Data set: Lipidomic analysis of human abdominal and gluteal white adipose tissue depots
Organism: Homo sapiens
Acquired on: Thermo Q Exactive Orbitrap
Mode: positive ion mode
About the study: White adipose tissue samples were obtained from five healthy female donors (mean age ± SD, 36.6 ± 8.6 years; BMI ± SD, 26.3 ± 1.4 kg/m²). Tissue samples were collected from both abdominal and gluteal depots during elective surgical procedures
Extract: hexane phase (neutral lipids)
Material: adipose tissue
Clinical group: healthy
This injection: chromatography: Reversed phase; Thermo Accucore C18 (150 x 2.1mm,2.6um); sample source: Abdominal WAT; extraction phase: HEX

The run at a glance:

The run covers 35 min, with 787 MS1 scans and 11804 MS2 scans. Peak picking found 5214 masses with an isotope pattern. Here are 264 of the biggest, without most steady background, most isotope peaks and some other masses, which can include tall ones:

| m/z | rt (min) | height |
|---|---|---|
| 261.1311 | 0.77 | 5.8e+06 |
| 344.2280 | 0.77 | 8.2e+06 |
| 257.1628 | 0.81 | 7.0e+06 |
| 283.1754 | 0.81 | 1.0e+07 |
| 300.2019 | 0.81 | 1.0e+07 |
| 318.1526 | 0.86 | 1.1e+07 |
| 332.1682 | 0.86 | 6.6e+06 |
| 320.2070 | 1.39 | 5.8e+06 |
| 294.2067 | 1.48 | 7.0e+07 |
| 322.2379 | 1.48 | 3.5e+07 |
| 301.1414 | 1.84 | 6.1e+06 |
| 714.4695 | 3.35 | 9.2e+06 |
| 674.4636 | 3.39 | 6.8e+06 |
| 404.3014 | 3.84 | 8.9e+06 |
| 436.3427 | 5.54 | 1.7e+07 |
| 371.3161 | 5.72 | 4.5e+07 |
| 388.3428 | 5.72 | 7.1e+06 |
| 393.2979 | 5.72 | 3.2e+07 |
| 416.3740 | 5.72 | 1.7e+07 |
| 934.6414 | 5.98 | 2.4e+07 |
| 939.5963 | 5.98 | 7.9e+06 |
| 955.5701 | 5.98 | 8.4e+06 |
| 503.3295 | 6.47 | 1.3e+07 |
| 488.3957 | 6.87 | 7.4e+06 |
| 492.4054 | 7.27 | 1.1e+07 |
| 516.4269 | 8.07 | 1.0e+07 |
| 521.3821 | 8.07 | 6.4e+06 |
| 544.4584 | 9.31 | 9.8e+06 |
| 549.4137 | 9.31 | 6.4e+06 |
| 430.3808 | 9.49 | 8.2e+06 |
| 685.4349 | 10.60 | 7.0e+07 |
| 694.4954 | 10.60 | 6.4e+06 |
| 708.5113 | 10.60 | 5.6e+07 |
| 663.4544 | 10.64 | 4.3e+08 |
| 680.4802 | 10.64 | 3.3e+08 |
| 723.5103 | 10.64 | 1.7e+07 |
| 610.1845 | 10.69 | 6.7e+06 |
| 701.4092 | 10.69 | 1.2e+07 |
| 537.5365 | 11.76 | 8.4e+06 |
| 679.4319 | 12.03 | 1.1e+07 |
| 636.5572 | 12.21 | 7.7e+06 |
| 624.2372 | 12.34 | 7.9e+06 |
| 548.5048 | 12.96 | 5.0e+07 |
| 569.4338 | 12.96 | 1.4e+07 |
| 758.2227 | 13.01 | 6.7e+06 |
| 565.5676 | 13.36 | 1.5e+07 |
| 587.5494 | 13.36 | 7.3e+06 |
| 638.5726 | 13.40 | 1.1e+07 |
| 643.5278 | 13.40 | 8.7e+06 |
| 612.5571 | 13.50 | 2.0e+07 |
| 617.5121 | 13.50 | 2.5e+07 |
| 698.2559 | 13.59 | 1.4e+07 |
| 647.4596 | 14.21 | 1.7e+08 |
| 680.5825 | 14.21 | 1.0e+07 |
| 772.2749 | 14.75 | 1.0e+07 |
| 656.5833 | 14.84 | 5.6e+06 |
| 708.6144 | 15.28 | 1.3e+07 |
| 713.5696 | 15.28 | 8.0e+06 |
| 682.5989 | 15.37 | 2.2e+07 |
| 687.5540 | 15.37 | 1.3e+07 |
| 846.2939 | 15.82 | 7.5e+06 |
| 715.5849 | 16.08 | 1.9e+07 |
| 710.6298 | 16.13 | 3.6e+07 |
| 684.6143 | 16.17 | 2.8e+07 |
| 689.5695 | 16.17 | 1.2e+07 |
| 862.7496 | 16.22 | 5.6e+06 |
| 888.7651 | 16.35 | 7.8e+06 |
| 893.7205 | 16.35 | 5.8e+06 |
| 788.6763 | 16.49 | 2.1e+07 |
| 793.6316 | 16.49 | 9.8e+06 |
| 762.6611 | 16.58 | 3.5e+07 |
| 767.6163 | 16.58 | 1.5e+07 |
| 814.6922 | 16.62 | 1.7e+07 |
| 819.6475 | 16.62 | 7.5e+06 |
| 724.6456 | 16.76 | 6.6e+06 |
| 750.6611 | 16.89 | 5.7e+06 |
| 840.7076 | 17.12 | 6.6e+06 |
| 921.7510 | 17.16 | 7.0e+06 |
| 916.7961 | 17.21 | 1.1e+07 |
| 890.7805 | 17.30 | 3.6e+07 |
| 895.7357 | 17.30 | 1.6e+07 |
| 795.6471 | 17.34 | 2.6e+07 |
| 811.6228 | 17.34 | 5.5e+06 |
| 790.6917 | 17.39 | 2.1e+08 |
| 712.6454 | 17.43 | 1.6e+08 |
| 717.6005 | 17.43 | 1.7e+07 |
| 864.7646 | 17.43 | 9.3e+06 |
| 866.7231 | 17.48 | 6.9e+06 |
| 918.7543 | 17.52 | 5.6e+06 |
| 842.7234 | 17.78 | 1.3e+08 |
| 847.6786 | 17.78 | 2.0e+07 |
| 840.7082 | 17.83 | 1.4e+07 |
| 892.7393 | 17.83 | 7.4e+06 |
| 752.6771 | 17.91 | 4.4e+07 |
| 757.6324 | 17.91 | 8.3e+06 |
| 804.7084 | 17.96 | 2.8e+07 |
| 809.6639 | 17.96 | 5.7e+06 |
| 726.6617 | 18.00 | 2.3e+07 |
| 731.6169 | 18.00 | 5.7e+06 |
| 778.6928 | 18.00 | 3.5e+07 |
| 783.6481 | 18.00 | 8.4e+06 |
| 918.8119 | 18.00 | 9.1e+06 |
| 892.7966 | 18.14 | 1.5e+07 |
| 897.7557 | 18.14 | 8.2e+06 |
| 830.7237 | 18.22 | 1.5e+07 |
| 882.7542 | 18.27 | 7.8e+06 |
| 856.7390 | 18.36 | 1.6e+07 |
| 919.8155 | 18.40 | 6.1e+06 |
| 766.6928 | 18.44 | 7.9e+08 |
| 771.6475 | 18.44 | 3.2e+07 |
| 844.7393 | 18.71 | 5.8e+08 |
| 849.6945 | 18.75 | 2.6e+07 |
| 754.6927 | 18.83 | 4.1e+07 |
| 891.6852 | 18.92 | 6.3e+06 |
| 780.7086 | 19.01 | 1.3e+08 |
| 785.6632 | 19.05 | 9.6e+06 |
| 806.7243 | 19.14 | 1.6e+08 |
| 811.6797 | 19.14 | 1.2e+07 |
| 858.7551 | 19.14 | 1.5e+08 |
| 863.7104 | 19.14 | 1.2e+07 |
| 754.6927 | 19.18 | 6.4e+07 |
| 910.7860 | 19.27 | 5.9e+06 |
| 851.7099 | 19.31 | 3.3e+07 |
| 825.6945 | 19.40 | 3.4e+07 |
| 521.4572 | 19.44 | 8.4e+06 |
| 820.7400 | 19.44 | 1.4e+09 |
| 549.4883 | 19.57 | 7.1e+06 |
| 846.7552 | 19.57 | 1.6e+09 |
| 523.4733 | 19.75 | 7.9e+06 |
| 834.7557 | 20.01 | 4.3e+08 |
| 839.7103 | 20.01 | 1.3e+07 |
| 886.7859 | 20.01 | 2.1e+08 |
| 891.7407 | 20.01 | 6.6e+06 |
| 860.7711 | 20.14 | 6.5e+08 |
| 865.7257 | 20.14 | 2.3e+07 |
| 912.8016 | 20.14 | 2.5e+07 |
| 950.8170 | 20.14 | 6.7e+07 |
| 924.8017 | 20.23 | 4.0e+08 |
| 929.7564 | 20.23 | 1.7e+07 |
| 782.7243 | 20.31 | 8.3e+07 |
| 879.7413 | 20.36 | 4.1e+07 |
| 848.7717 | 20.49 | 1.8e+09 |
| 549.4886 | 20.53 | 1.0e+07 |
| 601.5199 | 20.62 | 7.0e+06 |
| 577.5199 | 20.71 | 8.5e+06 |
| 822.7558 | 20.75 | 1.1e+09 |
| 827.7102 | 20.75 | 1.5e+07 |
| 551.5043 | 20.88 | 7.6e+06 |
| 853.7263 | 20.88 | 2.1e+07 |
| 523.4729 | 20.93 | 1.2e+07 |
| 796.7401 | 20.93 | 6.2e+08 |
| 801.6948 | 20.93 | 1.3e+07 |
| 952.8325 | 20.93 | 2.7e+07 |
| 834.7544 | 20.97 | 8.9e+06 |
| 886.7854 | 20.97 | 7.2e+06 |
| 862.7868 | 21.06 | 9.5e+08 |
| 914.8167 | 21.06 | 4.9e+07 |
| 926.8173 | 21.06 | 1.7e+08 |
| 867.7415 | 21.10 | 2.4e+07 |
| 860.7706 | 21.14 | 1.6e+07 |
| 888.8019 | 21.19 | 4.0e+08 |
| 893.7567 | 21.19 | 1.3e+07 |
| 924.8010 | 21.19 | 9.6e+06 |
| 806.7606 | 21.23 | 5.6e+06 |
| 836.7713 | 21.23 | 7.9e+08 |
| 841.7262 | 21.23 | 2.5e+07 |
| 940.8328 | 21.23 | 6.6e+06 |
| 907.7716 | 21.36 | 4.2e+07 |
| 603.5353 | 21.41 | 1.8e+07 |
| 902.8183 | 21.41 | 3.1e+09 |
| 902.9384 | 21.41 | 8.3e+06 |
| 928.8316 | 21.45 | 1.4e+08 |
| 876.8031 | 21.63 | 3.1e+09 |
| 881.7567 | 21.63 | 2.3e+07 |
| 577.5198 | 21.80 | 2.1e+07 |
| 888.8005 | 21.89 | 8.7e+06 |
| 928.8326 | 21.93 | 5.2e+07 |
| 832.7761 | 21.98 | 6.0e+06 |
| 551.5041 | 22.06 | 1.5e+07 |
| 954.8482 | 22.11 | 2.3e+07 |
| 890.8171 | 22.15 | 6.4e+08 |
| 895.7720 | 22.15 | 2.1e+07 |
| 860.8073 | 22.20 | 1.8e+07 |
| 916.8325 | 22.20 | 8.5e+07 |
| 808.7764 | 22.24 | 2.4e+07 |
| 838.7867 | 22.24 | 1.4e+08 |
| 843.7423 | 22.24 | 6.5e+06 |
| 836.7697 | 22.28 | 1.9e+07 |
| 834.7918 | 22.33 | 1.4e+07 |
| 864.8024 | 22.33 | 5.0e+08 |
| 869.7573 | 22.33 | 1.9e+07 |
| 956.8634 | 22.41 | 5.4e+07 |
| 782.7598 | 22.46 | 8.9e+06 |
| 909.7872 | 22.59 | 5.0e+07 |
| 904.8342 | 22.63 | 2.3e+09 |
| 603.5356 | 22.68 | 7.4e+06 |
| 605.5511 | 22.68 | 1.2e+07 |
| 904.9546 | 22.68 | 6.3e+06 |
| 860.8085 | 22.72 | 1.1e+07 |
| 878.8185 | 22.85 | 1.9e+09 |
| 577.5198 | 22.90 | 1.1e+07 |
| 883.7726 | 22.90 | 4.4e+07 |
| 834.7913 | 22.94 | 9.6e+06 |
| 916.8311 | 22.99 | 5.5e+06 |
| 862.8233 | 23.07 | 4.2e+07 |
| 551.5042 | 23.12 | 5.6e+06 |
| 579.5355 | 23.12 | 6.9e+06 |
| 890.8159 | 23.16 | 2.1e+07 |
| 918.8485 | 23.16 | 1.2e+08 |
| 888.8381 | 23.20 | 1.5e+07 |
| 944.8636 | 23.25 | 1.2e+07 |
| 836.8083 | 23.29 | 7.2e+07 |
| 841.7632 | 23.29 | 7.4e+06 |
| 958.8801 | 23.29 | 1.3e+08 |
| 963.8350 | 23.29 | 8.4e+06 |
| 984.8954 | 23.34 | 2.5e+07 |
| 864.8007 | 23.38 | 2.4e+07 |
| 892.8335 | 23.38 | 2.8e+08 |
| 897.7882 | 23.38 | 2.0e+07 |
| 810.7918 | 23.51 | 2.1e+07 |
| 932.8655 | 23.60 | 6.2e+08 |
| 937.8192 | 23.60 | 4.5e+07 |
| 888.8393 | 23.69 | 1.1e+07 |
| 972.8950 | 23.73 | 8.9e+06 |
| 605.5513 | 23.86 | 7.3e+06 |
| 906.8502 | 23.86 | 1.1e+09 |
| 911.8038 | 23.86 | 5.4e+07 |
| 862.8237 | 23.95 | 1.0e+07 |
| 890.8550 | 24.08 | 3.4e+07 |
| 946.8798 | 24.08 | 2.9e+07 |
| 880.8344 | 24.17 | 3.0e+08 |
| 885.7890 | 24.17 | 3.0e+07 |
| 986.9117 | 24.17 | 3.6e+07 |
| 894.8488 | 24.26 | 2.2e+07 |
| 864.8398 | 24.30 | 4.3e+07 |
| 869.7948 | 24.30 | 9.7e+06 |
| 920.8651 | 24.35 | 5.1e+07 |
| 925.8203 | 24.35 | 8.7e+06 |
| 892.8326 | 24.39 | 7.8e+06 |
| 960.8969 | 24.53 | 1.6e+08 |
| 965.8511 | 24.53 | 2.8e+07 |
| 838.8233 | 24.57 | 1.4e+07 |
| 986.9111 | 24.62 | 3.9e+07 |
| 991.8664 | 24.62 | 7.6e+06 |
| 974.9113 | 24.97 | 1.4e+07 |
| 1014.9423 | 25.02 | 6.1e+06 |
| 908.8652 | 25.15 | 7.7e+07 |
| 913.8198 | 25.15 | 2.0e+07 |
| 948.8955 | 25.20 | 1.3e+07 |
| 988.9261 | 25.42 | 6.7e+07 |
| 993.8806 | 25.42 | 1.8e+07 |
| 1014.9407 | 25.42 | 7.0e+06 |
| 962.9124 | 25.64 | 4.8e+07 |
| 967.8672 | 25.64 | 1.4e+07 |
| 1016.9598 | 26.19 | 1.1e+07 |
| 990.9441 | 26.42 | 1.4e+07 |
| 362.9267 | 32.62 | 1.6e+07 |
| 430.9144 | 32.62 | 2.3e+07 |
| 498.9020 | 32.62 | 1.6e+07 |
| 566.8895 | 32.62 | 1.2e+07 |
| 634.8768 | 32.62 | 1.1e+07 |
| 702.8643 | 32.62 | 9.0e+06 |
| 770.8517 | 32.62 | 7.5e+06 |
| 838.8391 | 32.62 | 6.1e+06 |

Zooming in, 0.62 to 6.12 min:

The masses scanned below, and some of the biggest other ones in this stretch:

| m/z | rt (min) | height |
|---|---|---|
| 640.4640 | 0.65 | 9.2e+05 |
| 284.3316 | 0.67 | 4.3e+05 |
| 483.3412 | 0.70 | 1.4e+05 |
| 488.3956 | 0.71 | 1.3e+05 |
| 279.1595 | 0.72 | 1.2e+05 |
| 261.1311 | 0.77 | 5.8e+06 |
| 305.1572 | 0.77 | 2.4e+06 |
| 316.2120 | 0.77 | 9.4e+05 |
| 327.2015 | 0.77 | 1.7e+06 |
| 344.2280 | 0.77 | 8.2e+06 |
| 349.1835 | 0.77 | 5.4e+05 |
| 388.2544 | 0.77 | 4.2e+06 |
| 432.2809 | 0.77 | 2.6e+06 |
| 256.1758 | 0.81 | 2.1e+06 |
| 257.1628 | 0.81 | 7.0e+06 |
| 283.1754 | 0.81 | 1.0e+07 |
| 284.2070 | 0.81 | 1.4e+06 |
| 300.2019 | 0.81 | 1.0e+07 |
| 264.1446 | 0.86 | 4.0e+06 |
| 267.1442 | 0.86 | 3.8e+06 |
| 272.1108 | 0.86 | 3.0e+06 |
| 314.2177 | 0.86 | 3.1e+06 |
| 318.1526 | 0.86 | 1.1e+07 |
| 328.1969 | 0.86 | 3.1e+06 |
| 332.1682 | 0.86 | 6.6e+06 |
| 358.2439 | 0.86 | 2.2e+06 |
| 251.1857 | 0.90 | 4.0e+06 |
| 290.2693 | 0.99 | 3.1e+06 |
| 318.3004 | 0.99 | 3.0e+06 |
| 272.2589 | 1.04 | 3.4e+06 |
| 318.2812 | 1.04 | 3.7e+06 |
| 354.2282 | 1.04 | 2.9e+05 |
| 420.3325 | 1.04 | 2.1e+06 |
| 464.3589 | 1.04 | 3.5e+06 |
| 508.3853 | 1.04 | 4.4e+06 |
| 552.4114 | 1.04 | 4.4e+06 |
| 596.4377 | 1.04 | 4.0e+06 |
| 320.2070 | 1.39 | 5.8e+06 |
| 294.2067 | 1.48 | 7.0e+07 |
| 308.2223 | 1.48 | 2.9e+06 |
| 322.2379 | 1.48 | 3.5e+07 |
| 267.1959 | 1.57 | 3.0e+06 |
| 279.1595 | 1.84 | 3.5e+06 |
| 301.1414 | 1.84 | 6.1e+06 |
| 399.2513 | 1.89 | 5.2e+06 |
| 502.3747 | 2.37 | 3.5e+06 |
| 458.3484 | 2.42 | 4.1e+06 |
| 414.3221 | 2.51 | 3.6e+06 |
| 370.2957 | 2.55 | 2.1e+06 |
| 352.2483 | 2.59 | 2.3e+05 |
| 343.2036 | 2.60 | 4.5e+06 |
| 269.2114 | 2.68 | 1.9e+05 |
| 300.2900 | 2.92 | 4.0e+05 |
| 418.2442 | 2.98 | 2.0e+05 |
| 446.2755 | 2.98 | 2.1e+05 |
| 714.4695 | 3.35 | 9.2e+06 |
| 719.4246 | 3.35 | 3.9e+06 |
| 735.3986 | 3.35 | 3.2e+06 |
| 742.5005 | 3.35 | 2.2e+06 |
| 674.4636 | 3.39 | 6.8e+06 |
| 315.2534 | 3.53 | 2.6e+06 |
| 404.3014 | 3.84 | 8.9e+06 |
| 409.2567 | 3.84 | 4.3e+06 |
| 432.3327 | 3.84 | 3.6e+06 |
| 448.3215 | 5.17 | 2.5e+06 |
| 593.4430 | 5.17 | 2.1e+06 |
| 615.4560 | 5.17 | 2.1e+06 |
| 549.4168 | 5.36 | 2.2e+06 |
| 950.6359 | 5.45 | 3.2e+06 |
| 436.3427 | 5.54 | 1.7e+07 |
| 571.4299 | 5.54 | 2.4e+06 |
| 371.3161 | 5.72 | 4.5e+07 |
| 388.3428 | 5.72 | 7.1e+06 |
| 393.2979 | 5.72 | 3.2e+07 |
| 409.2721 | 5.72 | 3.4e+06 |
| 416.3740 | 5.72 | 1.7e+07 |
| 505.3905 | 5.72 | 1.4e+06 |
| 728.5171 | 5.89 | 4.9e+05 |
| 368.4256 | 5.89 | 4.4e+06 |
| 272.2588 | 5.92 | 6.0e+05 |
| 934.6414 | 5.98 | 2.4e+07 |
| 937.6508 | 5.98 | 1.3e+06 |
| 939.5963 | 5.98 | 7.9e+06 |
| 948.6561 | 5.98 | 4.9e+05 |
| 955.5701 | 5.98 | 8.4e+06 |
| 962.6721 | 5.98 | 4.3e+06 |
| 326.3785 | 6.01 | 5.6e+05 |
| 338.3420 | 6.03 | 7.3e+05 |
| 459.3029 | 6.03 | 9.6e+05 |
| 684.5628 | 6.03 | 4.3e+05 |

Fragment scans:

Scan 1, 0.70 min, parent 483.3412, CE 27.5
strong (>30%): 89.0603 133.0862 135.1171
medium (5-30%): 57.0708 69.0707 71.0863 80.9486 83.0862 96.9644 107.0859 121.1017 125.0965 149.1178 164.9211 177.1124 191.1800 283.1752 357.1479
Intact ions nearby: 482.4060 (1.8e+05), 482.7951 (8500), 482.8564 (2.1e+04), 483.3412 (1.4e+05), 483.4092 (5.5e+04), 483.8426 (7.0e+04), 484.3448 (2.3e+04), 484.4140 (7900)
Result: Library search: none. No formula scored well. By mass alone: 149.1178 C7H17O3+, 133.0862 C6H13O3+, 125.0965 C8H13O+, 107.0859 C8H11+, 89.0603 C4H9O2+, 83.0862 C6H11+, 71.0863 C5H11+, 69.0707 C5H9+. Often a marker: 133.0862 (polyethylene glycol unit), 89.0603 (polyethylene glycol unit); isomers are possible.

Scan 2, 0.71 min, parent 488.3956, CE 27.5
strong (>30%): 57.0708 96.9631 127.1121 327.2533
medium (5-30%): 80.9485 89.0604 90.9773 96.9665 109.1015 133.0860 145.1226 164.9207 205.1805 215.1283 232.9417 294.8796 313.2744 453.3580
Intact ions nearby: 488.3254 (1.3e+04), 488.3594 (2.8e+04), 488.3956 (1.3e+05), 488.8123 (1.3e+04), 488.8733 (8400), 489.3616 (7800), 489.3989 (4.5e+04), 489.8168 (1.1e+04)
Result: Best ion formula, uncertain: C27H54NO6+.
Peak assignments:
453.3580 C27H49O5+ loss of H2O + NH3
327.2533 C19H35O4+
313.2744 C19H37O3+
215.1283 C11H19O4+
205.1805 C11H25O3+
145.1226 C8H17O2+
127.1121 C8H15O+
109.1015 C8H13+
57.0708 C4H9+

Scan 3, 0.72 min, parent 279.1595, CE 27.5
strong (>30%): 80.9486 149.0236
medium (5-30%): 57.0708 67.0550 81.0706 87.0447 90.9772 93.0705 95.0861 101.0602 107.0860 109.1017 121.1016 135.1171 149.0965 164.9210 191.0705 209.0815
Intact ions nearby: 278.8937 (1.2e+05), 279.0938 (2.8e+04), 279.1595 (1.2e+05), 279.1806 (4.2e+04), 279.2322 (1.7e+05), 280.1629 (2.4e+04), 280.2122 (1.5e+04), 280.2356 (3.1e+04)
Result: Ion C16H23O4+, likely [M+H]+ of C16H22O4; structure open. Likely class: Benzene and substituted derivatives. The spectrum may be mixed.
Ranked candidates for C16H22O4 [M+H]+:
Dibutyl terephthalate, CCCCOC(=O)c1ccc(C(=O)OCCCC)cc1 6%
Dibutyl phthalate, CCCCOC(=O)c1ccccc1C(=O)OCCCC 5%
Diisobutyl phthalate, CC(C)COC(=O)c1ccccc1C(=O)OCC(C)C 4%
not listed 85%
Peak assignments:
209.0815 C11H13O4+ loss of C5H10
191.0705 C11H11O3+ loss of C5H12O
149.0965 C10H13O+
149.0236 C8H5O3+
109.1017 C8H13+
107.0860 C8H11+
101.0602 C5H9O2+
95.0861 C7H11+
93.0705 C7H9+
87.0447 C4H7O2+
81.0706 C6H9+
67.0550 C5H7+
57.0708 C4H9+

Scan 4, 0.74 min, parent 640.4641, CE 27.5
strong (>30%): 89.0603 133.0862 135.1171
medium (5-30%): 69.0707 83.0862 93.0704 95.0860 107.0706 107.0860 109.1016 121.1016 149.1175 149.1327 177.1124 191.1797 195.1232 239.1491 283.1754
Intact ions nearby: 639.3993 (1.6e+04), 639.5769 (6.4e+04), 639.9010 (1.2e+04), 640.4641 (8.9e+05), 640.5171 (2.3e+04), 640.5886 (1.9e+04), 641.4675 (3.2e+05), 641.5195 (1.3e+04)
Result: Best ion formula, uncertain: C32H66NO11+. This spectrum alone may not be enough to confirm it.
Peak assignments:
283.1754 C12H27O7+
239.1491 C10H23O6+
195.1232 C8H19O5+
191.1797 C14H23+
177.1124 C8H17O4+
149.1327 C11H17+
149.1175 C7H17O3+
133.0862 C6H13O3+
109.1016 C8H13+
107.0860 C8H11+
107.0706 C4H11O3+
95.0860 C7H11+
93.0704 C7H9+
89.0603 C4H9O2+
83.0862 C6H11+
69.0707 C5H9+

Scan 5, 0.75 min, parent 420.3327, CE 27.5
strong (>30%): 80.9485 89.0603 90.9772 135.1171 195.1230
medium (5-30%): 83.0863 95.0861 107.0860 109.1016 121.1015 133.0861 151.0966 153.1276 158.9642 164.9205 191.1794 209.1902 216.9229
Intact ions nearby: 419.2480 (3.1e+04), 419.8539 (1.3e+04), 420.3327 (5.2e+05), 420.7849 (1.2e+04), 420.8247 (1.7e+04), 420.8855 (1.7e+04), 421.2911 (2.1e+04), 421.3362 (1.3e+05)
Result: Best ion formula, uncertain: C22H46NO6+.
Peak assignments:
209.1902 C14H25O+
195.1230 C8H19O5+
191.1794 C14H23+
153.1276 C10H17O+
151.0966 C6H15O4+
109.1016 C8H13+
107.0860 C8H11+
95.0861 C7H11+
83.0863 C6H11+

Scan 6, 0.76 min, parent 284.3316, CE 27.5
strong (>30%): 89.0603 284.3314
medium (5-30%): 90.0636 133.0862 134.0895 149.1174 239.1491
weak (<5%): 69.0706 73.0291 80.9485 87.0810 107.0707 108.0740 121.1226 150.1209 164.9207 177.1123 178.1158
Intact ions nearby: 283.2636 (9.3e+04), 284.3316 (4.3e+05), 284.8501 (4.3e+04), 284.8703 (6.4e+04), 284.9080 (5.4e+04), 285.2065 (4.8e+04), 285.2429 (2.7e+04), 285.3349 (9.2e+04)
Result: Best ion formula, uncertain: C19H42N+. This spectrum alone may not be enough to confirm it. Some main peaks are unassigned, so the spectrum may be mixed.

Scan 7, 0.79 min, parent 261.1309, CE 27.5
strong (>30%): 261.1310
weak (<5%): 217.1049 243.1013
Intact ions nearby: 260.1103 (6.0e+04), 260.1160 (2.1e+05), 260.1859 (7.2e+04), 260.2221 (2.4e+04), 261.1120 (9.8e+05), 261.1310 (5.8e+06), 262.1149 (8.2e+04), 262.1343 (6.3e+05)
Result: Best ion formula, uncertain: C10H22NaO6+.

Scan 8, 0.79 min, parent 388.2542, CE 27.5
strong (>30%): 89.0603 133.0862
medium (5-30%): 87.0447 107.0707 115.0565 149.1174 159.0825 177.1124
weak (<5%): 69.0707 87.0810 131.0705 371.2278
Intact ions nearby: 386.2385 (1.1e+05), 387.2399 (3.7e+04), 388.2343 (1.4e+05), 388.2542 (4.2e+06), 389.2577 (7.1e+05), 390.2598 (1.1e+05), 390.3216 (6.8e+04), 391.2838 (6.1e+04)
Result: [M+NH4]+ of C16H34O9, probably Octaethylene glycol, OCCOCCOCCOCCOCCOCCOCCOCCO.
Ranked candidates for C16H34O9 [M+NH4]+:
Octaethylene glycol, OCCOCCOCCOCCOCCOCCOCCOCCO 89%
not listed 11%
Peak assignments:
177.1124 C8H17O4+ (piece *CCOCCOCCOCCO)
149.1174 C7H17O3+
133.0862 C6H13O3+ (piece *CCOCCOCCO)
107.0707 C4H11O3+ (piece *OCCOCCO)
89.0603 C4H9O2+ (piece *CCOCCO)
87.0810 C5H11O+
87.0447 C4H7O2+

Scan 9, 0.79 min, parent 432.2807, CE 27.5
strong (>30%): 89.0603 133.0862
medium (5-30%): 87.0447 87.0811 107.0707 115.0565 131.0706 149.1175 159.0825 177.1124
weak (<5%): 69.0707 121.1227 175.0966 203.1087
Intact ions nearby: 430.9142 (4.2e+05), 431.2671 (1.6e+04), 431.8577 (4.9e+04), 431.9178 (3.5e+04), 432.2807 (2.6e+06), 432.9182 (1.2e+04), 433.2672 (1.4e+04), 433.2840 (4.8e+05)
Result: [M+NH4]+ of C18H38O10, probably Nonaethylene glycol, OCCOCCOCCOCCOCCOCCOCCOCCOCCO.
Ranked candidates for C18H38O10 [M+NH4]+:
Nonaethylene glycol, OCCOCCOCCOCCOCCOCCOCCOCCOCCO 85%
not listed 15%
Peak assignments:
177.1124 C8H17O4+ (piece *CCOCCOCCOCCO)
149.1175 C7H17O3+
133.0862 C6H13O3+ (piece *CCOCCOCCO)
131.0706 C6H11O3+
107.0707 C4H11O3+ (piece *OCCOCCO)
89.0603 C4H9O2+ (piece *CCOCCO)
87.0811 C5H11O+
87.0447 C4H7O2+

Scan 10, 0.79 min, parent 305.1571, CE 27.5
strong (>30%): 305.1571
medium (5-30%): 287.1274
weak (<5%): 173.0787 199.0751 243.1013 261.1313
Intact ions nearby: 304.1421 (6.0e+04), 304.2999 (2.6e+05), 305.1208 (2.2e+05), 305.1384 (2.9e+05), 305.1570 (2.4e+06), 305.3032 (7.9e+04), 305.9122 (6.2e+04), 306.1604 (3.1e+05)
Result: The ion is C12H26NaO7+.

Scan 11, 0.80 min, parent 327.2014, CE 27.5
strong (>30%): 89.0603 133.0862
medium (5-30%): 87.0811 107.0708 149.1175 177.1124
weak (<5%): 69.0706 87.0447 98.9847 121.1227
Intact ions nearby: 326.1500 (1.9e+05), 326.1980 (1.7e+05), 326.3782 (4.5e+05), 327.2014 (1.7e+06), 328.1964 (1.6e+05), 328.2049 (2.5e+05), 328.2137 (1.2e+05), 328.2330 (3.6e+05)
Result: heptaethylene glycol, OCCOCCOCCOCCOCCOCCOCCO; C14H30O8, [M+H]+. No standard was run.
Ranked candidates for C14H30O8 [M+H]+:
heptaethylene glycol, OCCOCCOCCOCCOCCOCCOCCO 95%
not listed 5%
Peak assignments:
177.1124 C8H17O4+ (piece *CCOCCOCCOCCO)
149.1175 C7H17O3+
133.0862 C6H13O3+ (piece *CCOCCOCCO)
107.0708 C4H11O3+ (piece *OCCOCCO)
89.0603 C4H9O2+ (piece *CCOCCO)
87.0811 C5H11O+
87.0447 C4H7O2+
69.0706 C5H9+

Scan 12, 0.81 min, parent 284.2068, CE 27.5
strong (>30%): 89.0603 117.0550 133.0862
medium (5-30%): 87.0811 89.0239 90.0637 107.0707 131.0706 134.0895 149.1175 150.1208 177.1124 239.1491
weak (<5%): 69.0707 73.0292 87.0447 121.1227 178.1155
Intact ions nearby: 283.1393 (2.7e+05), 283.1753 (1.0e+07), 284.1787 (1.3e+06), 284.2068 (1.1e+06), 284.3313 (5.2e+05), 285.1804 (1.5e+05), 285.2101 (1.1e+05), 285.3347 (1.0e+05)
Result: Ion C12H30NO6+, likely [M+NH4]+ of C12H26O6; structure open. The spectrum may be mixed.
Peak assignments:
239.1491 C10H23O6+ loss of C2H7N
149.1175 C7H17O3+
133.0862 C6H13O3+
131.0706 C6H11O3+
117.0550 C5H9O3+
107.0707 C4H11O3+
89.0603 C4H9O2+
89.0239 C3H5O3+
87.0811 C5H11O+
69.0707 C5H9+

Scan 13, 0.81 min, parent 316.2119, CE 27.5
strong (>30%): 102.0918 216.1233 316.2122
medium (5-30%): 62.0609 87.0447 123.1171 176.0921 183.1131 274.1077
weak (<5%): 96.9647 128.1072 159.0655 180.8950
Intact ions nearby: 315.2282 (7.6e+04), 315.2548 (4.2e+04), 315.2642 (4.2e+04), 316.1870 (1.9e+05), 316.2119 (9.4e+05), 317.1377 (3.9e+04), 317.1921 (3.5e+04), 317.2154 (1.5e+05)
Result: Best ion formula, uncertain: C16H30NO5+.
Ranked candidates for C16H29NO5 [M+H]+:
COC(=O)CCC(=O)OCCN1C(C)(C)CC(O)CC1(C)C 40%
C=C(CC(=O)OC)OOCCN1C(C)(C)CC(O)CC1(C)C 10%
not listed 50%
Peak assignments:
316.2122 C16H30NO5+ (precursor)
216.1233 C10H18NO4+
176.0921 C7H14NO4+
102.0918 C5H12NO+
87.0447 C4H7O2+
62.0609 C2H8NO+

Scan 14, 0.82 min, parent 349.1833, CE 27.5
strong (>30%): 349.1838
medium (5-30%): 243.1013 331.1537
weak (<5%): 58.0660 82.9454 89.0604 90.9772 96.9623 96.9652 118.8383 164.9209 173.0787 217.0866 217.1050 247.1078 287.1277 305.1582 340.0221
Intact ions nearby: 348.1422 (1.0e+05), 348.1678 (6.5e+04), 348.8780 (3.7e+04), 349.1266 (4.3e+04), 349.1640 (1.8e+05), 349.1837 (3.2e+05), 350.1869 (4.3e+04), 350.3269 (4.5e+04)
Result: Elutes with scan 11, and together they fit one molecule, C14H30O8, as [M+H]+ there and [M+Na]+ here. So this ion is probably C14H30NaO8+.

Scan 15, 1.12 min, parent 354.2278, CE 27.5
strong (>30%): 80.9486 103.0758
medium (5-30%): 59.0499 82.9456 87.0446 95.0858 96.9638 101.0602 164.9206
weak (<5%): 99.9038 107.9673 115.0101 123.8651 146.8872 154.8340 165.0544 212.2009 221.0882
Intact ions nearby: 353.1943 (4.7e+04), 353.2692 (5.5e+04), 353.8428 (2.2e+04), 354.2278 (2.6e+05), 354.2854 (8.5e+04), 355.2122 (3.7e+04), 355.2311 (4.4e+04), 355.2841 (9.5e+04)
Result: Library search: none. No formula scored well. By mass alone: 103.0758 C5H11O2+, 101.0602 C5H9O2+, 95.0858 C7H11+, 87.0446 C4H7O2+, 59.0499 C3H7O+.

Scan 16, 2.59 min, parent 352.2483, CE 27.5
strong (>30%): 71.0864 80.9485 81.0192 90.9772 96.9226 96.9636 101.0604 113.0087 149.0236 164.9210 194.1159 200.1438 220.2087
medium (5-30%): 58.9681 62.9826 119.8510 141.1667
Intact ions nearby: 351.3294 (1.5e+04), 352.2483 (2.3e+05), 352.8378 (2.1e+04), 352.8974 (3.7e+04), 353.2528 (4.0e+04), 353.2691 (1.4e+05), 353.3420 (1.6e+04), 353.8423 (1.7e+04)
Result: The ion is C20H34NO4+. This ion alone may not settle the call. Some main peaks are unassigned, so the spectrum may be mixed.

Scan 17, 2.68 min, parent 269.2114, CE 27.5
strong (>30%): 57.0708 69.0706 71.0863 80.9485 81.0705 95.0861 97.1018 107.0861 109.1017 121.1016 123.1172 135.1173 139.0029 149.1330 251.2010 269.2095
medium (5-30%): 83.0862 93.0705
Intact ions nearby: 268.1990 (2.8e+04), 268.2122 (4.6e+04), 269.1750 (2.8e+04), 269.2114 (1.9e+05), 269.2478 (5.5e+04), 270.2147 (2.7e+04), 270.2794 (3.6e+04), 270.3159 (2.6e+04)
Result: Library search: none. No formula scored well. Neutral losses: H2O to 251.2010. By mass alone: 149.1330 C11H17+, 109.1017 C8H13+, 107.0861 C8H11+, 97.1018 C7H13+, 95.0861 C7H11+, 93.0705 C7H9+, 83.0862 C6H11+, 81.0705 C6H9+, 71.0863 C5H11+, 69.0706 C5H9+.

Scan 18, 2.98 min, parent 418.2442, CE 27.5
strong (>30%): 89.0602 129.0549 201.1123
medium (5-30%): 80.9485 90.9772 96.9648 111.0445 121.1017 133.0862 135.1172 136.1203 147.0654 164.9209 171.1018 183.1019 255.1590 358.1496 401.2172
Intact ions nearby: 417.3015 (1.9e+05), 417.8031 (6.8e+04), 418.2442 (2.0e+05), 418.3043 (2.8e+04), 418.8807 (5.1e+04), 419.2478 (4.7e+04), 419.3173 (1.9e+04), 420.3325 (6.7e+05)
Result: The ion is C20H36NO8+.
Peak assignments:
201.1123 C10H17O4+
183.1019 C10H15O3+
171.1018 C9H15O3+
147.0654 C6H11O4+
133.0862 C6H13O3+
129.0549 C6H9O3+
111.0445 C6H7O2+
89.0602 C4H9O2+

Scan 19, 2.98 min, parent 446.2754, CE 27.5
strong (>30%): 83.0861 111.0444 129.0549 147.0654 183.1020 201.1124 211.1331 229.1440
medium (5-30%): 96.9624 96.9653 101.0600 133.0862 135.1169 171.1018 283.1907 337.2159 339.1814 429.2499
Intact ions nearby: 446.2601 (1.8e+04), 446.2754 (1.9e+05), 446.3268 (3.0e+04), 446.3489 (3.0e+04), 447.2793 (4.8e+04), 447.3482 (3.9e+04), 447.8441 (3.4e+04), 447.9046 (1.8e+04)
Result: The ion is C22H40NO8+.
Peak assignments:
429.2499 C22H37O8+ loss of NH3
283.1907 C16H27O4+
229.1440 C12H21O4+
211.1331 C12H19O3+
201.1124 C10H17O4+
183.1020 C10H15O3+
171.1018 C9H15O3+
147.0654 C6H11O4+
133.0862 C6H13O3+
129.0549 C6H9O3+
111.0444 C6H7O2+
101.0600 C5H9O2+
83.0861 C6H11+

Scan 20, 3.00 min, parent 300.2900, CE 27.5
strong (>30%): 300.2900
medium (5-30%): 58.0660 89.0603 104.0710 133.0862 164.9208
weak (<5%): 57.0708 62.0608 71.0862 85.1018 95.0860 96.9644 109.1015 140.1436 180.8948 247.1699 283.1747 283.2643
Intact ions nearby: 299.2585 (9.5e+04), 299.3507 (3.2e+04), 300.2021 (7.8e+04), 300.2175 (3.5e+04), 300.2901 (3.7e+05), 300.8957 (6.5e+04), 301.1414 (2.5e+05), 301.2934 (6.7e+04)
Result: The ion is C18H38NO2+.
Peak assignments:
300.2900 C18H38NO2+ (precursor)
283.2643 C18H35O2+ loss of NH3
140.1436 C9H18N+
109.1015 C8H13+
104.0710 C4H10NO2+
95.0860 C7H11+
85.1018 C6H13+
71.0862 C5H11+
62.0608 C2H8NO+
58.0660 C3H8N+
57.0708 C4H9+

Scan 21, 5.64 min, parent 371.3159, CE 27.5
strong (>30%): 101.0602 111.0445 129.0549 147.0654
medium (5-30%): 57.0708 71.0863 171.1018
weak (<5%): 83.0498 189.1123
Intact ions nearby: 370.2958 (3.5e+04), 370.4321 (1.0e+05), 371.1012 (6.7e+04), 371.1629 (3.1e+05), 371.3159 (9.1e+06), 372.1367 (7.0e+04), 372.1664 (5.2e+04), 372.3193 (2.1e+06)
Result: [M+H]+, C22H42O4, CCCCC(CC)COC(=O)CCCCC(=O)OCC(CC)CCCC, Di(2-ethylhexyl) adipate [level 2].
Peak assignments:
147.0654 C6H11O4+
129.0549 C6H9O3+
111.0445 C6H7O2+
101.0602 C5H9O2+
83.0498 C5H7O+
71.0863 C5H11+
57.0708 C4H9+ (piece *CCCC)

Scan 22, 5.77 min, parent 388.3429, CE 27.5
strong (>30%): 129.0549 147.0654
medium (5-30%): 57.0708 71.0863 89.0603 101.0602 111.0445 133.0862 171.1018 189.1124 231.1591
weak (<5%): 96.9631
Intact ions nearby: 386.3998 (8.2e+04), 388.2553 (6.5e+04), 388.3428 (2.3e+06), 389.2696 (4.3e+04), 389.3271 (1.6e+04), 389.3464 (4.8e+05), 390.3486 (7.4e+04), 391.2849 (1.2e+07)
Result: Appears at about the same time as scan 21, and together they fit one molecule, C22H42O4, as [M+H]+ there and [M+NH4]+ here. Di(2-ethylhexyl) adipate, CCCCC(CC)COC(=O)CCCCC(=O)OCC(CC)CCCC; C22H42O4, [M+NH4]+. No standard was run. Likely class: Fatty Acyls.
Ranked candidates for C22H42O4 [M+NH4]+:
Di(2-ethylhexyl) adipate, CCCCC(CC)COC(=O)CCCCC(=O)OCC(CC)CCCC 92%
not listed 8%
Peak assignments:
189.1124 C9H17O4+
171.1018 C9H15O3+
147.0654 C6H11O4+
129.0549 C6H9O3+
111.0445 C6H7O2+
101.0602 C5H9O2+
71.0863 C5H11+
57.0708 C4H9+ (piece *CCCC)

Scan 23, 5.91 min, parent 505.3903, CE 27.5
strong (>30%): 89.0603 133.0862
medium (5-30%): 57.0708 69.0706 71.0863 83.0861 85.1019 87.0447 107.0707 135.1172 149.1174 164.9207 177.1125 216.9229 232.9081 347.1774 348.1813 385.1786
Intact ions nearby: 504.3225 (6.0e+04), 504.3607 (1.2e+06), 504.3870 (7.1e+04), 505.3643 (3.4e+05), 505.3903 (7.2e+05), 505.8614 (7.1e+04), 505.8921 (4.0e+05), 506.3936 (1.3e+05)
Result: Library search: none. No formula scored well. By mass alone: 149.1174 C7H17O3+, 133.0862 C6H13O3+, 107.0707 C4H11O3+, 89.0603 C4H9O2+, 87.0447 C4H7O2+, 85.1019 C6H13+, 83.0861 C6H11+, 71.0863 C5H11+, 69.0706 C5H9+, 57.0708 C4H9+. Often a marker: 133.0862 (polyethylene glycol unit), 89.0603 (polyethylene glycol unit); isomers are possible.

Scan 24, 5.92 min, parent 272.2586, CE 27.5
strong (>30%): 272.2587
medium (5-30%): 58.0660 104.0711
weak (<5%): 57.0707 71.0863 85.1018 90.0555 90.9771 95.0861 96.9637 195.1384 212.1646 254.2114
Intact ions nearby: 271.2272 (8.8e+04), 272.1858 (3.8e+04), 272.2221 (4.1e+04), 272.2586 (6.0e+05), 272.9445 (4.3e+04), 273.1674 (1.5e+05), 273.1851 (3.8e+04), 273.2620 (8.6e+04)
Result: [M+H]+ of C16H33NO2; a weak lead is 2-(Dodecyldimethylammonio)acetate, CCCCCCCCCCCC[N+](C)(C)CC(=O)[O-] or something close to it.
Peak assignments:
272.2587 C16H34NO2+ (precursor)
104.0711 C4H10NO2+
90.0555 C3H8NO2+
85.1018 C6H13+
71.0863 C5H11+
58.0660 C3H8N+
57.0707 C4H9+

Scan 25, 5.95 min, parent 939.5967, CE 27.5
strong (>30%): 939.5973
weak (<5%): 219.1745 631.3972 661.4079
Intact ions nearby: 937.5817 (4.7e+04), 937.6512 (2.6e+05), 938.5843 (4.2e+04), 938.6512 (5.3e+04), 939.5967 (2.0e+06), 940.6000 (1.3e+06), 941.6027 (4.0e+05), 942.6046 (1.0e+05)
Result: Best ion formula, uncertain: C56H84NaO10+.

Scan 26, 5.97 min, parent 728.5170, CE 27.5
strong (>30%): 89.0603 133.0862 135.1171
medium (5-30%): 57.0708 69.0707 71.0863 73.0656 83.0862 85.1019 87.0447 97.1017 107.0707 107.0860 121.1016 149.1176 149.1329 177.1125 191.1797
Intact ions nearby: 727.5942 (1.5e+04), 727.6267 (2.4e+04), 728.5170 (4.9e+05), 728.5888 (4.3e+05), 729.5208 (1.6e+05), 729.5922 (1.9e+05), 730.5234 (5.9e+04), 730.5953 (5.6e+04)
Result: Best ion formula, uncertain: C36H74NO13+. This spectrum alone may not be enough to confirm it.
Ranked candidates for C36H70O13 [M+NH4]+:
CCCCCCCCCC(=O)OCCOCCOCCOCCOCCOCCOCCOCCOCCOCCOC(=O)CCCCC 12%
CCCCC(CC)C(=O)OCCOCCOCCOCCOCCOCCOCCOCCOCCOCCOC(=O)C(CC)CCCC 8%
CCCCCCCC(=O)OCCOCCOCCOCCOCCOCCOCCOCCOCCOCCOC(=O)C(CC)CCCC 4%
not listed 76%
Peak assignments:
191.1797 C14H23+
177.1125 C8H17O4+
149.1329 C11H17+
149.1176 C7H17O3+
133.0862 C6H13O3+
107.0860 C8H11+
107.0707 C4H11O3+
97.1017 C7H13+
89.0603 C4H9O2+
87.0447 C4H7O2+
85.1019 C6H13+
83.0862 C6H11+
73.0656 C4H9O+
71.0863 C5H11+
69.0707 C5H9+
57.0708 C4H9+

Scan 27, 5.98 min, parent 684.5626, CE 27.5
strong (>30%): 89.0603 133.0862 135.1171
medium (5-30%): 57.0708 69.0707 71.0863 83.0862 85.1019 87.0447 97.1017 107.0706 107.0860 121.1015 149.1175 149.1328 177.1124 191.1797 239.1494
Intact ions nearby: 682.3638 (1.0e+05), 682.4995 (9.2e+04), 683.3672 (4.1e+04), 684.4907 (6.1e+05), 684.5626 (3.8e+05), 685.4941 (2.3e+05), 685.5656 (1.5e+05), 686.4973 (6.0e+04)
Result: [M+NH4]+ of C36H74O10; a weak lead is CCCCCCCCCCCCCCCCCCOCCOCCOCCOCCOCCOCCOCCOCCOCCO or something close to it. The spectrum may be mixed.
Ranked candidates for C36H74O10 [M+NH4]+:
CCCCCCCCCCCCCCCCCCOCCOCCOCCOCCOCCOCCOCCOCCOCCO 35%
CCCCCCCCCCCCCCCCOCC(C)OCC(C)OCCOCCOCCOCCOCCOCCOCCO 14%
not listed 51%
Peak assignments:
239.1494 C10H23O6+
191.1797 C14H23+
149.1328 C11H17+
149.1175 C7H17O3+
107.0860 C8H11+
107.0706 C4H11O3+
97.1017 C7H13+
87.0447 C4H7O2+
85.1019 C6H13+
83.0862 C6H11+
71.0863 C5H11+
69.0707 C5H9+
57.0708 C4H9+

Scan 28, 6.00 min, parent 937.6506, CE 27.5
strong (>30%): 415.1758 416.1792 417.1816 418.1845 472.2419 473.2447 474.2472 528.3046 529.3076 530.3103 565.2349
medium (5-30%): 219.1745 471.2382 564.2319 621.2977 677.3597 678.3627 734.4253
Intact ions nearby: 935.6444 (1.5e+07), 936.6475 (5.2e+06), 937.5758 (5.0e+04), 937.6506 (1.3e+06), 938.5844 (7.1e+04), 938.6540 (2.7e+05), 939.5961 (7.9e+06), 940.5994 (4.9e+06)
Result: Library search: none. No formula scored well.

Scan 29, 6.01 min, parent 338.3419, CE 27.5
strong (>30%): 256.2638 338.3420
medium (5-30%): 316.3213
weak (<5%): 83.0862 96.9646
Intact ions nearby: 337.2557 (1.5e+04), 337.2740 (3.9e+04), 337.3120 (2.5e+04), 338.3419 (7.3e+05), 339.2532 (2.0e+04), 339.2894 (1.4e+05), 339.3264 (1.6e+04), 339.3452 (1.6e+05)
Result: [M+H]+ of C22H43NO; probably N-cyclohexylhexadecanamide, CCCCCCCCCCCCCCCC(=O)NC1CCCCC1 or a near isomer. Likely class: Fatty Acyls.
Peak assignments:
338.3420 C22H44NO+ (precursor)
256.2638 C16H34NO+ loss of C6H10

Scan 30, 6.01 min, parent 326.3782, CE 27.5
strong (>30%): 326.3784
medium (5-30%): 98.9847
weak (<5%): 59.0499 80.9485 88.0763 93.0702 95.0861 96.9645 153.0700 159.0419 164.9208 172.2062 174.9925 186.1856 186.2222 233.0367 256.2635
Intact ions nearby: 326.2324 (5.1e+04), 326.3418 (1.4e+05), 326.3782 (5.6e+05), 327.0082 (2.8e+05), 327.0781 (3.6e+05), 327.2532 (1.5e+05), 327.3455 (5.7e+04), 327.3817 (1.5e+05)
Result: Best ion formula, uncertain: C22H48N+.

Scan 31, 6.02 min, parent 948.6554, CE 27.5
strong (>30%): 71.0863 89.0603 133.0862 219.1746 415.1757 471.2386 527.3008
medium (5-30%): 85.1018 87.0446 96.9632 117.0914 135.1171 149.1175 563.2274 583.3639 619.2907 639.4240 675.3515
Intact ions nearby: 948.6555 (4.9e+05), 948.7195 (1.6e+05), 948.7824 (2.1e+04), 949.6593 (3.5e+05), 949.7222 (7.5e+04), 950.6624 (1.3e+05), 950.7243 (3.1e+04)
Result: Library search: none. No formula scored well. By mass alone: 149.1175 C7H17O3+, 133.0862 C6H13O3+, 117.0914 C6H13O2+, 89.0603 C4H9O2+, 87.0446 C4H7O2+, 85.1018 C6H13+, 71.0863 C5H11+. Often a marker: 133.0862 (polyethylene glycol unit), 89.0603 (polyethylene glycol unit); isomers are possible.

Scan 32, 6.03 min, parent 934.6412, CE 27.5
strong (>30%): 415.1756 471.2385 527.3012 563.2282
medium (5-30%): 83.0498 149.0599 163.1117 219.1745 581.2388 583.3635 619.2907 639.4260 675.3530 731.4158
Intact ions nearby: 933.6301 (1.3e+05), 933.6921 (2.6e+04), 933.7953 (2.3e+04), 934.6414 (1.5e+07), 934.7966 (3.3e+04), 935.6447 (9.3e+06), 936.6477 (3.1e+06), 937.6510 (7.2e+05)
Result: Elutes with scan 25, and together they fit one molecule, C56H84O10, as [M+Na]+ there and [M+NH4]+ here. [M+NH4]+ of C56H84O10; best candidate, uncertain: CC(C)(C)c1cc(CCC(=O)OCC(CO)(COC(=O)CCc2cc(C(C)(C)C)c(O)c(C(C)(C)C)c2)COC(=O)CCc2cc(C(C)(C)C)c(O)c(C(C)(C)C)c2)cc(C(C)(C)C)c1O.
Ranked candidates for C56H84O10 [M+NH4]+:
CC(C)(C)c1cc(CCC(=O)OCC(CO)(COC(=O)CCc2cc(C(C)(C)C)c(O)c(C(C)(C)C)c2)COC(=O)CCc2cc(C(C)(C)C)c(O)c(C(C)(C)C)c2)cc(C(C)(C)C)c1O 70%
not listed 30%
Peak assignments:
583.3635 C35H51O7+
581.2388 C32H37O10+
527.3012 C31H43O7+
471.2385 C27H35O7+
415.1756 C23H27O7+
219.1745 C15H23O+
163.1117 C11H15O+
149.0599 C9H9O2+
83.0498 C5H7O+

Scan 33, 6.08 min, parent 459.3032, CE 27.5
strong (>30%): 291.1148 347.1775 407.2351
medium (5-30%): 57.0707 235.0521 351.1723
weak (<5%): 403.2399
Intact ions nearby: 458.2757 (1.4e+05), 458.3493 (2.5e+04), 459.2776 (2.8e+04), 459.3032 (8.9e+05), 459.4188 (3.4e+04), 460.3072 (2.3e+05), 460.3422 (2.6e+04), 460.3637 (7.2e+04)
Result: [M+H]+ of C28H43O3P; best candidate, uncertain: bis(2,4-ditert-butylphenyl) hydrogen phosphite, CC(C)(C)c1ccc(OP(O)Oc2ccc(C(C)(C)C)cc2C(C)(C)C)c(C(C)(C)C)c1.
Ranked candidates for C28H43O3P [M+H]+:
bis(2,4-ditert-butylphenyl) hydrogen phosphite, CC(C)(C)c1ccc(OP(O)Oc2ccc(C(C)(C)C)cc2C(C)(C)C)c(C(C)(C)C)c1 60%
not listed 40%
Peak assignments:
347.1775 C20H28O3P+
291.1148 C16H20O3P+
235.0521 C12H12O3P+
57.0707 C4H9+

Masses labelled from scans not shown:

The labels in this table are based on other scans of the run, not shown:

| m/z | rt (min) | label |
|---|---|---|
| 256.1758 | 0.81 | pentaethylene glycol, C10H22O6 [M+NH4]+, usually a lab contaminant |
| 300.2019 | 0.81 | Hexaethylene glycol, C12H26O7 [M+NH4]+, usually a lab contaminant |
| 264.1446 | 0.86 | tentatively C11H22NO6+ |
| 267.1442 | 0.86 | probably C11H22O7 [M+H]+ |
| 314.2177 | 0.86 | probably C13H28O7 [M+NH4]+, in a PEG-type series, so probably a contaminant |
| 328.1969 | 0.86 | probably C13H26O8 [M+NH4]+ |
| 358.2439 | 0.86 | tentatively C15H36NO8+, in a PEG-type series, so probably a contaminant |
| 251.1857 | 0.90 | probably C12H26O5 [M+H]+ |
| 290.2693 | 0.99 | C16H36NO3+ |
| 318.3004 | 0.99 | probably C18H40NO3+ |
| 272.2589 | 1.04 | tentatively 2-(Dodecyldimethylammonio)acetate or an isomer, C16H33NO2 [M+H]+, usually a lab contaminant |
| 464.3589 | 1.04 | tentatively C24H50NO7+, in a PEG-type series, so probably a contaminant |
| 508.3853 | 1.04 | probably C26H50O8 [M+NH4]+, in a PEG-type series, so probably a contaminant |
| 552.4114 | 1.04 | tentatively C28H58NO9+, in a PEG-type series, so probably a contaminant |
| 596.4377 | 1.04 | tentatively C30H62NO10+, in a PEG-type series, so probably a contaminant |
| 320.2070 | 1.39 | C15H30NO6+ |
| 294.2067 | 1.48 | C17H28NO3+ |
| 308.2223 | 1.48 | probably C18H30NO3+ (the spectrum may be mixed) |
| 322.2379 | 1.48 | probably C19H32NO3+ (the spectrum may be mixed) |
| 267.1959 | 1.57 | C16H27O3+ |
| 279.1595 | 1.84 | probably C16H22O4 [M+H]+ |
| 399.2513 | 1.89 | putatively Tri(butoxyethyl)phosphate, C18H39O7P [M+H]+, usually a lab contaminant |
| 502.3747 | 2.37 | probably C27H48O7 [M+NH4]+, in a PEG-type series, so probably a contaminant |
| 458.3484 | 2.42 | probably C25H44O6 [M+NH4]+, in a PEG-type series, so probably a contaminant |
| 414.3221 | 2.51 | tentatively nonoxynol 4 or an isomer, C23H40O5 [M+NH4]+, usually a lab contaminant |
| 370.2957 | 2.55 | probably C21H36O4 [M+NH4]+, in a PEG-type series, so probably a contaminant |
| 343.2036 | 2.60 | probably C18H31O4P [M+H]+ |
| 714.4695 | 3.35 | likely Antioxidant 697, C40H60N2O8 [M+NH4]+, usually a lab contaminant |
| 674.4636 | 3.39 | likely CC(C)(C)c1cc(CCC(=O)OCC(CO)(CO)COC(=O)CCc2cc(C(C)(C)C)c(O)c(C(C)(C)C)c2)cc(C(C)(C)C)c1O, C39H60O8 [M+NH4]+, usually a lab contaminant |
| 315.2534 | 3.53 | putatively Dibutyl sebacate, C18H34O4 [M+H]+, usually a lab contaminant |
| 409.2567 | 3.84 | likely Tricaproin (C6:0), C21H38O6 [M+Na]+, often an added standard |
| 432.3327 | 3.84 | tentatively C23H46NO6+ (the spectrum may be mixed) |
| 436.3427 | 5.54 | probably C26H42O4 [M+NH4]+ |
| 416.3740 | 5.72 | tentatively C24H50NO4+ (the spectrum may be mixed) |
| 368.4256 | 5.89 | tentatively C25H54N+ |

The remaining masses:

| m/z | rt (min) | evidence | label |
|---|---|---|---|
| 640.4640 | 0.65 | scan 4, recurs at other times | tentatively C32H66NO11+ (perhaps background, or a peak's tail) |
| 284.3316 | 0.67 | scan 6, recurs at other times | tentatively C19H42N+ (the spectrum may be mixed) (perhaps background, or a peak's tail) |
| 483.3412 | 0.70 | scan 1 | unknown |
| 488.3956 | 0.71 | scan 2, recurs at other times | tentatively C27H54NO6+ (perhaps background, or a peak's tail) |
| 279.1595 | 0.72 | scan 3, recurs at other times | probably C16H22O4 [M+H]+ (the spectrum may be mixed) (perhaps background, or a peak's tail) |
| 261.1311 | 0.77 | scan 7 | tentatively C10H22NaO6+ |
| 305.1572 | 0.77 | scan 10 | probably C12H26NaO7+ |
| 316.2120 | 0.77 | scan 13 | tentatively C16H30NO5+ |
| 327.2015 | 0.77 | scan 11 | heptaethylene glycol, C14H30O8 [M+H]+, usually a lab contaminant |
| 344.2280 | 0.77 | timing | probably [M+NH4]+ of the molecule that gives 327.2015 (heptaethylene glycol), usually a lab contaminant |
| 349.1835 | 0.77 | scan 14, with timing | probably [M+Na]+ of the molecule that gives 327.2015 (heptaethylene glycol), usually a lab contaminant |
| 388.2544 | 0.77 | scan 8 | likely Octaethylene glycol, C16H34O9 [M+NH4]+, usually a lab contaminant |
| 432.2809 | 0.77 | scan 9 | likely Nonaethylene glycol, C18H38O10 [M+NH4]+, usually a lab contaminant |
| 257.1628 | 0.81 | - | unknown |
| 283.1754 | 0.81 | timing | probably [M+H]+ of the molecule that gives 300.2019 (Hexaethylene glycol), usually a lab contaminant |
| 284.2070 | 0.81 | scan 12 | probably C12H26O6 [M+NH4]+ (the spectrum may be mixed) |
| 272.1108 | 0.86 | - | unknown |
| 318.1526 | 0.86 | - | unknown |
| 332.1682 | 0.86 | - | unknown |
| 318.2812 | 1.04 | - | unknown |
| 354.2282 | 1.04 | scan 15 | unknown |
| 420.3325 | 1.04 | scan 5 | tentatively C22H46NO6+, in a PEG-type series, so probably a contaminant |
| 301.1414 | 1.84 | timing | probably [M+Na]+ of the molecule that gives 279.1595 (C16H22O4) |
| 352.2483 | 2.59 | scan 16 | probably C20H34NO4+ (the spectrum may be mixed) |
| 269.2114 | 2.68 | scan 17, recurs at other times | unknown (perhaps background, or a peak's tail) |
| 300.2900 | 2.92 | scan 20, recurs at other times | C18H38NO2+ (perhaps background, or a peak's tail) |
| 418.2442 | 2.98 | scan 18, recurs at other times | C20H36NO8+ (perhaps background, or a peak's tail) |
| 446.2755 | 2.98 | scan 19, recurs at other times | C22H40NO8+ (perhaps background, or a peak's tail) |
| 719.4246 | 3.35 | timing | probably [M+Na]+ of the molecule that gives 714.4695 (likely Antioxidant 697), usually a lab contaminant |
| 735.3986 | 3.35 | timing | probably [M+K]+ of the molecule that gives 714.4695 (likely Antioxidant 697), usually a lab contaminant |
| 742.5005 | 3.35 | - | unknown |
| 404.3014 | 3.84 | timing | probably [M+NH4]+ of the molecule that gives 409.2567 (likely Tricaproin (C6:0)), often an added standard |
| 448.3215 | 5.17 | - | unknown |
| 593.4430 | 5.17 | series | likely an ethoxylated polymer, one of a series with steps of C2H4O |
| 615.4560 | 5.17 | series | likely an ethoxylated polymer, one of a series with steps of C2H4O |
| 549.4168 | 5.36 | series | likely an ethoxylated polymer, one of a series with steps of C2H4O |
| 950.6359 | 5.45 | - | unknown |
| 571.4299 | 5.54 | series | likely an ethoxylated polymer, one of a series with steps of C2H4O |
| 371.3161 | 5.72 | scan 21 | putatively Di(2-ethylhexyl) adipate, C22H42O4 [M+H]+, usually a lab contaminant |
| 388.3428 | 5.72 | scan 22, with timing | probably [M+NH4]+ of the molecule that gives 371.3161 (putatively Di(2-ethylhexyl) adipate), usually a lab contaminant |
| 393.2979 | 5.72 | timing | probably [M+Na]+ of the molecule that gives 371.3161 (putatively Di(2-ethylhexyl) adipate), usually a lab contaminant |
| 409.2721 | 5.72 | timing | probably [M+K]+ of the molecule that gives 371.3161 (putatively Di(2-ethylhexyl) adipate), usually a lab contaminant |
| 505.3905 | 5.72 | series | likely an ethoxylated polymer, one of a series with steps of C2H4O |
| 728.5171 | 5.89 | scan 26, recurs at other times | tentatively C36H74NO13+ (perhaps background, or a peak's tail) |
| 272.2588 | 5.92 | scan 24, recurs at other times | tentatively 2-(Dodecyldimethylammonio)acetate or an isomer, C16H33NO2 [M+H]+, usually a lab contaminant (perhaps background, or a peak's tail) |
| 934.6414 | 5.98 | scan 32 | tentatively CC(C)(C)c1cc(CCC(=O)OCC(CO)(COC(=O)CCc2cc(C(C)(C)C)c(O)c(C(C)(C)C)c2)COC(=O)CCc2cc(C(C)(C)C)c(O)c(C(C)(C)C)c2)cc(C(C)(C)C)c1O, C56H84O10 [M+NH4]+, usually a lab contaminant |
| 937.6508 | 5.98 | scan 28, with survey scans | probably an isotope peak of 934.6414 |
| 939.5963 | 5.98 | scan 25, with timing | probably [M+Na]+ of the molecule that gives 934.6414 (C56H84O10), usually a lab contaminant |
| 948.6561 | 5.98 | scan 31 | unknown |
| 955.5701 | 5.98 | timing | probably [M+K]+ of the molecule that gives 934.6414 (C56H84O10), usually a lab contaminant |
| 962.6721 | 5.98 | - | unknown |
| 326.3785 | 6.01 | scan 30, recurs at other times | tentatively C22H48N+ (perhaps background, or a peak's tail) |
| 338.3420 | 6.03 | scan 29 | likely N-cyclohexylhexadecanamide or an isomer, C22H43NO [M+H]+, usually a lab contaminant |
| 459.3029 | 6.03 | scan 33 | tentatively bis(2,4-ditert-butylphenyl) hydrogen phosphite, C28H43O3P [M+H]+, usually a lab contaminant |
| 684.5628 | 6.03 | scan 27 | tentatively CCCCCCCCCCCCCCCCCCOCCOCCOCCOCCOCCOCCOCCOCCOCCO or an isomer, C36H74O10 [M+NH4]+ (the spectrum may be mixed), usually a lab contaminant |

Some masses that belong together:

- At 0.77 min, 3 masses probably come from one molecule, heptaethylene glycol (C14H30O8), usually a lab contaminant: 327.2015 [M+H]+, 349.1835 [M+Na]+ and 344.2280 [M+NH4]+.
- At 0.81 min, 2 masses probably come from one molecule, Hexaethylene glycol (C12H26O7), usually a lab contaminant: 300.2019 [M+NH4]+ and 283.1754 [M+H]+.
- At 1.84 min, 2 masses probably come from one molecule, C16H22O4: 279.1595 [M+H]+ and 301.1414 [M+Na]+.
- At 3.35 min, 3 masses probably come from one molecule, likely Antioxidant 697 (C40H60N2O8), usually a lab contaminant: 714.4695 [M+NH4]+, 719.4246 [M+Na]+ and 735.3986 [M+K]+.
- At 3.84 min, 2 masses probably come from one molecule, likely Tricaproin (C6:0) (C21H38O6), often an added standard: 409.2567 [M+Na]+ and 404.3014 [M+NH4]+.
- At 5.72 min, 4 masses probably come from one molecule, putatively Di(2-ethylhexyl) adipate (C22H42O4), usually a lab contaminant: 371.3161 [M+H]+, 393.2979 [M+Na]+, 388.3428 [M+NH4]+ and 409.2721 [M+K]+.
- At 5.98 min, 3 masses probably come from one molecule, tentatively CC(C)(C)c1cc(CCC(=O)OCC(CO)(COC(=O)CCc2cc(C(C)(C)C)c(O)c(C(C)(C)C)c2)COC(=O)CCc2cc(C(C)(C)C)c(O)c(C(C)(C)C)c2)cc(C(C)(C)C)c1O (C56H84O10), usually a lab contaminant: 934.6414 [M+NH4]+, 939.5963 [M+Na]+ and 955.5701 [M+K]+.